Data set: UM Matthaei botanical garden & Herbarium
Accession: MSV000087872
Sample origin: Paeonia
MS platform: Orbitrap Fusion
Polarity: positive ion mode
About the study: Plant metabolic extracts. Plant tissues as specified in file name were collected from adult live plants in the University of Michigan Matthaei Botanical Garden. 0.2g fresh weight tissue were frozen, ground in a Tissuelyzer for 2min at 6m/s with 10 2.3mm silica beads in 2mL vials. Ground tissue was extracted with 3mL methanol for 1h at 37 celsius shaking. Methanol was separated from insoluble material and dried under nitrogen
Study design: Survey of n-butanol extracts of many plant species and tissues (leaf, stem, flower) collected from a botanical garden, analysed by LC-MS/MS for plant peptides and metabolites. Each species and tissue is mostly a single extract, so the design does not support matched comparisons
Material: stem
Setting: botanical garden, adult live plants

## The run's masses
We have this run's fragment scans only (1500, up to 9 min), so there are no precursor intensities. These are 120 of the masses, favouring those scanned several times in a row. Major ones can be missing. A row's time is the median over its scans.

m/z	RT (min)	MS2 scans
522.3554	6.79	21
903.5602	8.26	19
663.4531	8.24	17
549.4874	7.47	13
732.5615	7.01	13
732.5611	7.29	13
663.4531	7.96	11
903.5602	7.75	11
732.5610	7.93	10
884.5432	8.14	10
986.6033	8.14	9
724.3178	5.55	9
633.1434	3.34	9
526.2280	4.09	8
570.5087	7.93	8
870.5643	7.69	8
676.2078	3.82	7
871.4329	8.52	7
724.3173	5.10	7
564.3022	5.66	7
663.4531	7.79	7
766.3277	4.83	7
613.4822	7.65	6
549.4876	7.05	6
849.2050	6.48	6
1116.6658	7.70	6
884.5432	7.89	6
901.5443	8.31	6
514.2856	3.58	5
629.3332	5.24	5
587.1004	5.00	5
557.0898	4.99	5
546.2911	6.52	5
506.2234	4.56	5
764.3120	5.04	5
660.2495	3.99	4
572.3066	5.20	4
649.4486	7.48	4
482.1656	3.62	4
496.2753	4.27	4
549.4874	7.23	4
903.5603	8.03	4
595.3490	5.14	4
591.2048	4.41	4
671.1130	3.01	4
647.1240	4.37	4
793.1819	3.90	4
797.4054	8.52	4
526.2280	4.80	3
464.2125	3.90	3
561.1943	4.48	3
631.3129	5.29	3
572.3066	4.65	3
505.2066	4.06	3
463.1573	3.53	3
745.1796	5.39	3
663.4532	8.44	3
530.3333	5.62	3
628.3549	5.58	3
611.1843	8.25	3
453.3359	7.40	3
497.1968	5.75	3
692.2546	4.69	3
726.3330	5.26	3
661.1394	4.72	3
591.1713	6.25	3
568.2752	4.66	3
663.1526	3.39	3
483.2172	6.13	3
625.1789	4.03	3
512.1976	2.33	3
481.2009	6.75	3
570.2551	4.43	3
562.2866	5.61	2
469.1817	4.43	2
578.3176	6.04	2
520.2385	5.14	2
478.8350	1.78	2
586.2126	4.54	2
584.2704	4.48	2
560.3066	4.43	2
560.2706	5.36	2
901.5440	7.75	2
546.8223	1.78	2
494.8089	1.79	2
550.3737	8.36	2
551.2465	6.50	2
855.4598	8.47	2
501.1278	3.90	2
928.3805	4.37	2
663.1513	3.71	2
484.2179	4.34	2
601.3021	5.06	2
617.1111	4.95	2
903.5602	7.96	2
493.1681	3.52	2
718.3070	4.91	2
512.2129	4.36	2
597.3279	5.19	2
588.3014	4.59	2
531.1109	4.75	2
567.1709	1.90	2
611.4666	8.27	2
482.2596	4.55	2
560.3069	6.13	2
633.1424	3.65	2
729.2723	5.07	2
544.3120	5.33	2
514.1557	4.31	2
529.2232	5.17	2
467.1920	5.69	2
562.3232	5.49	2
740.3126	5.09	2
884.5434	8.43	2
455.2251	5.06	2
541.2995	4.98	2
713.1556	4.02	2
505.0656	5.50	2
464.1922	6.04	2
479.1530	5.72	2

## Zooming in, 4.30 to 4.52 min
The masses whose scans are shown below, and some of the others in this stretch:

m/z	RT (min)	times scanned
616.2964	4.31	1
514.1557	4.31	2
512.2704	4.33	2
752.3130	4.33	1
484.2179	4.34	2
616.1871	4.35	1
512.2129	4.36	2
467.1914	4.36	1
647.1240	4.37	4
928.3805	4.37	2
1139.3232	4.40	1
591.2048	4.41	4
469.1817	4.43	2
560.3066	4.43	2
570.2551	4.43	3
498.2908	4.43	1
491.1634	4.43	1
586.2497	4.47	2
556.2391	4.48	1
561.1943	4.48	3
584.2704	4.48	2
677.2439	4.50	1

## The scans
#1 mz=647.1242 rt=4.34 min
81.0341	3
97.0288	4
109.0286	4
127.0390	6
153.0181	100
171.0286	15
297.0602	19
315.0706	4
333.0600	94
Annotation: The ion is C29H27O17+. Confidence 1.00. Likely class: Flavonoids.
Annotated peaks: 333.0600 C16H13O8+; 315.0706 C13H15O9+; 297.0602 C13H13O8+; 171.0286 C7H7O5+; 153.0181 C7H5O4+; 127.0390 C6H7O3+; 109.0286 C6H5O2+

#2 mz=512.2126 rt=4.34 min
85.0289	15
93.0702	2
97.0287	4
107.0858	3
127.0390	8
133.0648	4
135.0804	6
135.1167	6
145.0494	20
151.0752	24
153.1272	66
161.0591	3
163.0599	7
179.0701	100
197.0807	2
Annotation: Tentative composition C24H34NO11+. Confidence 0.61.
Ranked candidates for C24H30O11 [M+NH4]+: 0.14 CC12CC3(O)OC(O1)C1(COC(=O)c4ccccc4)C3CC21OC1OC(CO)C(O)C(CO)C1O; 0.09 COC12CC3(C)OC(O1)C1(COC(=O)c4ccccc4)C2CC31OC1OC(CO)C(O)C(O)C1O; 0.04 COC1OC2(C)CC(=O)C3CC2(OC2OC(CO)C(O)C(O)C2O)C13COC(=O)c1ccccc1; 0.73 something else
Annotated peaks: 179.0701 C10H11O3+; 163.0599 C6H11O5+; 153.1272 C10H17O+; 151.0752 C9H11O2+; 145.0494 C6H9O4+; 135.1167 C10H15+; 135.0804 C9H11O+; 133.0648 C9H9O+; 127.0390 C6H7O3+; 85.0289 C4H5O2+

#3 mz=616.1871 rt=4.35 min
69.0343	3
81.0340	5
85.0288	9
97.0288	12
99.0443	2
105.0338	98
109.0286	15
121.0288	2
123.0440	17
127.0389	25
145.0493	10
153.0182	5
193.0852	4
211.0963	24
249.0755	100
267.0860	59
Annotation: Likely formula C26H30O16 ([M+NH4]+, ion C26H34NO16+). Confidence 0.98.
Ranked candidates for C26H30O16 [M+NH4]+: 0.11 O=C(OCC1OC(OCC2OC(OC(=O)c3cc(O)c(O)c(O)c3)C(O)C(O)C2O)C(O)C(O)C1O)c1ccccc1 (in silico); 0.89 something else
Annotated peaks: 267.0860 C13H15O6+; 249.0755 C13H13O5+; 211.0963 C11H15O4+; 153.0182 C7H5O4+; 145.0493 C6H9O4+; 127.0389 C6H7O3+; 123.0440 C7H7O2+; 109.0286 C6H5O2+; 105.0338 C7H5O+; 97.0288 C5H5O2+; 85.0288 C4H5O2+; 81.0340 C5H5O+

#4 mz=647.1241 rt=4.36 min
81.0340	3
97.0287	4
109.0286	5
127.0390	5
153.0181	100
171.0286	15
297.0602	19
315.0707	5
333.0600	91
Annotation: The ion is C29H27O17+. Confidence 1.00. Likely class: Flavonoids.
Annotated peaks: 333.0600 C16H13O8+; 315.0707 C13H15O9+; 297.0602 C13H13O8+; 171.0286 C7H7O5+; 153.0181 C7H5O4+; 127.0390 C6H7O3+; 109.0286 C6H5O2+; 97.0287 C5H5O2+

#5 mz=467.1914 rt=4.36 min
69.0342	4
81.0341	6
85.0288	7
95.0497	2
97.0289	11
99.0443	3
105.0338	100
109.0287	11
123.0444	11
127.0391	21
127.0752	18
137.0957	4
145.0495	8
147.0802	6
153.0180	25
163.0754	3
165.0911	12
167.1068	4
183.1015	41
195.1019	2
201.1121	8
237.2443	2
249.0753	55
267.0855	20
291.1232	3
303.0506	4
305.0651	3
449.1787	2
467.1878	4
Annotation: The ion is C23H31O10+. Confidence 0.98. Likely class: Prenol lipids.
Annotated peaks: 467.1878 C23H31O10+ precursor; 267.0855 C13H15O6+; 249.0753 C13H13O5+; 201.1121 C10H17O4+; 183.1015 C10H15O3+; 165.0911 C10H13O2+; 153.0180 C7H5O4+; 147.0802 C10H11O+; 145.0495 C6H9O4+; 137.0957 C9H13O+; 127.0752 C7H11O2+; 127.0391 C6H7O3+; 123.0444 C7H7O2+; 109.0287 C6H5O2+; 105.0338 C7H5O+; 97.0289 C5H5O2+; 85.0288 C4H5O2+; 81.0341 C5H5O+; 69.0342 C4H5O+

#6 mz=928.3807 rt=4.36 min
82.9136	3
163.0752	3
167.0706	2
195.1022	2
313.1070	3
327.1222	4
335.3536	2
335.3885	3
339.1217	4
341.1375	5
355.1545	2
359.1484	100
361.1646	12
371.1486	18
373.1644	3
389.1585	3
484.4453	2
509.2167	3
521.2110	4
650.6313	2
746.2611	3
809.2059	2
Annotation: Likely formula C43H58O21 ([M+NH4]+, ion C43H62NO21+). Confidence 0.90. Likely class: 2-arylbenzofuran flavonoids.
Annotated peaks: 371.1486 C21H23O6+; 361.1646 C20H25O6+; 359.1484 C20H23O6+; 341.1375 C20H21O5+; 339.1217 C20H19O5+

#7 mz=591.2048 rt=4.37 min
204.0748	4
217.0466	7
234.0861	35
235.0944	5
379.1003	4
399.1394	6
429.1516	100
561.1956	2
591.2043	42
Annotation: Likely formula C27H36O13 ([M+Na]+, ion C27H36NaO13+). Confidence 0.99. Likely class: Organooxygen compounds.
Ranked candidates for C27H36O13 [M+Na]+: 0.19 COc1cc(C(=O)C(CO)Oc2c(OC)cc(CCCO)cc2OC)ccc1OC1OC(CO)C(O)C(O)C1O (in silico); 0.81 something else
Annotated peaks: 591.2043 C27H36NaO13+ precursor; 429.1516 C21H26NaO8+; 235.0944 C11H16NaO4+; 234.0861 C11H15NaO4+•; 217.0466 C10H10NaO4+

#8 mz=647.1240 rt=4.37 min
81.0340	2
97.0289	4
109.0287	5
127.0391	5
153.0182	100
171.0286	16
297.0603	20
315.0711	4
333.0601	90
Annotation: The ion is C29H27O17+. Confidence 1.00. Likely class: Flavonoids.
Annotated peaks: 333.0601 C16H13O8+; 297.0603 C13H13O8+; 171.0286 C7H7O5+; 153.0182 C7H5O4+; 127.0391 C6H7O3+; 109.0287 C6H5O2+; 97.0289 C5H5O2+

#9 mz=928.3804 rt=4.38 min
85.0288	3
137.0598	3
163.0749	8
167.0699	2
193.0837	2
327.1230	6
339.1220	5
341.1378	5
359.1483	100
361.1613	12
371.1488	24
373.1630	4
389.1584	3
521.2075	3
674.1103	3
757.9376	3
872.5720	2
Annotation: Likely formula C43H58O21 ([M+NH4]+, ion C43H62NO21+). Confidence 0.92. Likely class: 2-arylbenzofuran flavonoids.
Annotated peaks: 373.1630 C21H25O6+; 371.1488 C21H23O6+; 359.1483 C20H23O6+; 341.1378 C20H21O5+; 339.1220 C20H19O5+; 327.1230 C19H19O5+; 163.0749 C10H11O2+

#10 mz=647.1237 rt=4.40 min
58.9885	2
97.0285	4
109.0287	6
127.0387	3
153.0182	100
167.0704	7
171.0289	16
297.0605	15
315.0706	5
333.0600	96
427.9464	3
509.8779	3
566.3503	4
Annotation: Likely formula C29H26O17 ([M+H]+, ion C29H27O17+). Confidence 0.99. Likely class: Flavonoids.
Annotated peaks: 333.0600 C16H13O8+; 315.0706 C13H15O9+; 297.0605 C13H13O8+; 171.0289 C7H7O5+; 167.0704 C9H11O3+; 153.0182 C7H5O4+; 109.0287 C6H5O2+; 97.0285 C5H5O2+

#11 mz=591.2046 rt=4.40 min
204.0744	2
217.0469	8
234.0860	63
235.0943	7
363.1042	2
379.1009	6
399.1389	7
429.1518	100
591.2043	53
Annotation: Likely formula C27H36O13 ([M+Na]+, ion C27H36NaO13+). Confidence 0.99. Likely class: Organooxygen compounds.
Ranked candidates for C27H36O13 [M+Na]+: 0.19 COc1cc(C(=O)C(CO)Oc2c(OC)cc(CCCO)cc2OC)ccc1OC1OC(CO)C(O)C(O)C1O (in silico); 0.81 something else
Annotated peaks: 591.2043 C27H36NaO13+ precursor; 429.1518 C21H26NaO8+; 235.0943 C11H16NaO4+; 234.0860 C11H15NaO4+•; 217.0469 C10H10NaO4+

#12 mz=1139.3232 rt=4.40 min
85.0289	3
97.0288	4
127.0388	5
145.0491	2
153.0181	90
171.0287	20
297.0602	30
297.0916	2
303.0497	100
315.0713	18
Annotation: The ion is C54H59O27+. A better scan would help confirm this. Confidence 0.92.
Annotated peaks: 315.0713 C13H15O9+; 303.0497 C15H11O7+; 297.0602 C13H13O8+; 171.0287 C7H7O5+; 153.0181 C7H5O4+; 127.0388 C6H7O3+

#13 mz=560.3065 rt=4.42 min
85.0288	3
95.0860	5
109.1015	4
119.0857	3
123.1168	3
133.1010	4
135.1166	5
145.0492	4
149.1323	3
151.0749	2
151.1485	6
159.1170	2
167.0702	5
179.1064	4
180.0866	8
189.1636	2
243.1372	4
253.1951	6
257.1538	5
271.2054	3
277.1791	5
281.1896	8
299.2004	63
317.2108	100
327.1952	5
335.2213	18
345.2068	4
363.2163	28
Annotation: Likely formula C27H42O11 ([M+NH4]+, ion C27H46NO11+). Confidence 0.96.
Annotated peaks: 363.2163 C21H31O5+; 335.2213 C20H31O4+; 317.2108 C20H29O3+; 299.2004 C20H27O2+; 281.1896 C20H25O+; 277.1791 C17H25O3+; 257.1538 C17H21O2+; 253.1951 C19H25+; 180.0866 C6H14NO5+; 167.0702 C9H11O3+; 151.1485 C11H19+; 145.0492 C6H9O4+; 135.1166 C10H15+; 133.1010 C10H13+; 109.1015 C8H13+; 95.0860 C7H11+

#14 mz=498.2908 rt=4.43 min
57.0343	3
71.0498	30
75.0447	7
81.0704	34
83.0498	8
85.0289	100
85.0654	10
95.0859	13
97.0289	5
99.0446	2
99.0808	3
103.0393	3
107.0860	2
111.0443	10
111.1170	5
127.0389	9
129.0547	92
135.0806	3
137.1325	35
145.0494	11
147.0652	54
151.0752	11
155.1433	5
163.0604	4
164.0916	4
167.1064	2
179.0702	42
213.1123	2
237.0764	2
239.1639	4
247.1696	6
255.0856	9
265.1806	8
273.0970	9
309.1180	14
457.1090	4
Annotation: Likely formula C22H40O11 ([M+NH4]+, ion C22H44NO11+). Confidence 0.96. Likely class: Fatty Acyls.
Annotated peaks: 309.1180 C12H21O9+; 273.0970 C12H17O7+; 265.1806 C16H25O3+; 255.0856 C12H15O6+; 247.1696 C16H23O2+; 239.1639 C14H23O3+; 179.0702 C10H11O3+; 164.0916 C6H14NO4+; 155.1433 C10H19O+; 151.0752 C9H11O2+; 147.0652 C6H11O4+; 145.0494 C6H9O4+; 137.1325 C10H17+; 129.0547 C6H9O3+; 127.0389 C6H7O3+; 111.1170 C8H15+; 111.0443 C6H7O2+; 97.0289 C5H5O2+; 95.0859 C7H11+; 85.0654 C5H9O+; 85.0289 C4H5O2+; 83.0498 C5H7O+; 81.0704 C6H9+; 75.0447 C3H7O2+; 71.0498 C4H7O+

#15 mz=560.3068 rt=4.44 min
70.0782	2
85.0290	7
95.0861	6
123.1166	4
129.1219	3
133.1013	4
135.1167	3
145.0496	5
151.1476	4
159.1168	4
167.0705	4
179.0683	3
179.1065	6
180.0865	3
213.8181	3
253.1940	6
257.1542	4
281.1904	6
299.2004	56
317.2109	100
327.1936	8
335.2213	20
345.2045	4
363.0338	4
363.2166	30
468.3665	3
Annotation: Likely formula C27H42O11 ([M+NH4]+, ion C27H46NO11+). Confidence 0.96.
Annotated peaks: 363.2166 C21H31O5+; 335.2213 C20H31O4+; 317.2109 C20H29O3+; 299.2004 C20H27O2+; 281.1904 C20H25O+; 257.1542 C17H21O2+; 179.1065 C11H15O2+; 159.1168 C12H15+; 151.1476 C11H19+; 145.0496 C6H9O4+; 133.1013 C10H13+; 95.0861 C7H11+; 85.0290 C4H5O2+

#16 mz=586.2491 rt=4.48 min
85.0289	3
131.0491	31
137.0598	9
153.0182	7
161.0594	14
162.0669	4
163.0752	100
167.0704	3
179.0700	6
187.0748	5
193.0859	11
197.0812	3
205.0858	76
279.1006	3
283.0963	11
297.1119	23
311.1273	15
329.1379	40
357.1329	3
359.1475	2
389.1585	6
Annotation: Comes out with scan 7, and together they fit one molecule, C27H36O13, as [M+Na]+ there and [M+NH4]+ here. Tentatively COc1cc(C=CCO)ccc1OC(CO)C(OC1OC(CO)C(O)C(O)C1O)c1cc(OC)c(O)c(OC)c1 or a related isomer (C27H36O13, [M+NH4]+). Confidence 0.51.
Ranked candidates for C27H36O13 [M+NH4]+: 0.32 COc1cc(C=CCO)ccc1OC(CO)C(OC1OC(CO)C(O)C(O)C1O)c1cc(OC)c(O)c(OC)c1; 0.07 COc1cc(C=CCO)ccc1OC(CO)C(O)c1cc(OC)c(OC2OC(CO)C(O)C(O)C2O)c(OC)c1; 0.61 something else
Annotated peaks: 389.1585 C21H25O7+; 329.1379 C19H21O5+; 311.1273 C19H19O4+; 297.1119 C18H17O4+; 283.0963 C17H15O4+; 205.0858 C12H13O3+; 193.0859 C11H13O3+; 187.0748 C12H11O2+; 179.0700 C10H11O3+; 163.0752 C10H11O2+; 161.0594 C10H9O2+; 153.0182 C7H5O4+; 137.0598 C8H9O2+; 131.0491 C9H7O+

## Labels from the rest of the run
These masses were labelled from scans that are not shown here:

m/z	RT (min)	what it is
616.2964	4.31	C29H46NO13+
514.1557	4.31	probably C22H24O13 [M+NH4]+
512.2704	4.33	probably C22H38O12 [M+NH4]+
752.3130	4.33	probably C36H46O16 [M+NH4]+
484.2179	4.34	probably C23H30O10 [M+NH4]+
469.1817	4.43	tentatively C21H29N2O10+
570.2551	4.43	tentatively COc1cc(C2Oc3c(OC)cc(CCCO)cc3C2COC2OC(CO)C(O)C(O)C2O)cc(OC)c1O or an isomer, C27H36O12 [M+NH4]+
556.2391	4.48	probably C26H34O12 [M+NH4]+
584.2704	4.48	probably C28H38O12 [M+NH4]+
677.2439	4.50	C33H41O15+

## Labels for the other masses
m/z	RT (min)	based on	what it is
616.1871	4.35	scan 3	probably C26H30O16 [M+NH4]+
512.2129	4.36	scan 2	tentatively C24H34NO11+
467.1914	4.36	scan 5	C23H31O10+
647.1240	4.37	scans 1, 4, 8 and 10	probably C29H26O17 [M+H]+
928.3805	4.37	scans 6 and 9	probably C43H58O21 [M+NH4]+
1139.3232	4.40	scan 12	probably C54H59O27+
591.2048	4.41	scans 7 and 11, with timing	probably [M+Na]+ of the molecule that gives 586.2497 (C27H36O13)
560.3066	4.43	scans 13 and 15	probably C27H42O11 [M+NH4]+
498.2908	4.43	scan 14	probably C22H40O11 [M+NH4]+
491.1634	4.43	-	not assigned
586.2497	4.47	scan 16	tentatively COc1cc(C=CCO)ccc1OC(CO)C(OC1OC(CO)C(O)C(O)C1O)c1cc(OC)c(O)c(OC)c1 or an isomer, C27H36O13 [M+NH4]+
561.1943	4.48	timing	probably [M+Na]+ of the molecule that gives 556.2391 (C26H34O12)

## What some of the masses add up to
- At 4.47 min, 2 masses probably come from one molecule, tentatively COc1cc(C=CCO)ccc1OC(CO)C(OC1OC(CO)C(O)C(O)C1O)c1cc(OC)c(O)c(OC)c1 or an isomer (C27H36O13): 586.2497 [M+NH4]+ and 591.2048 [M+Na]+.
- At 4.48 min, 2 masses probably come from one molecule, C26H34O12: 556.2391 [M+NH4]+ and 561.1943 [M+Na]+.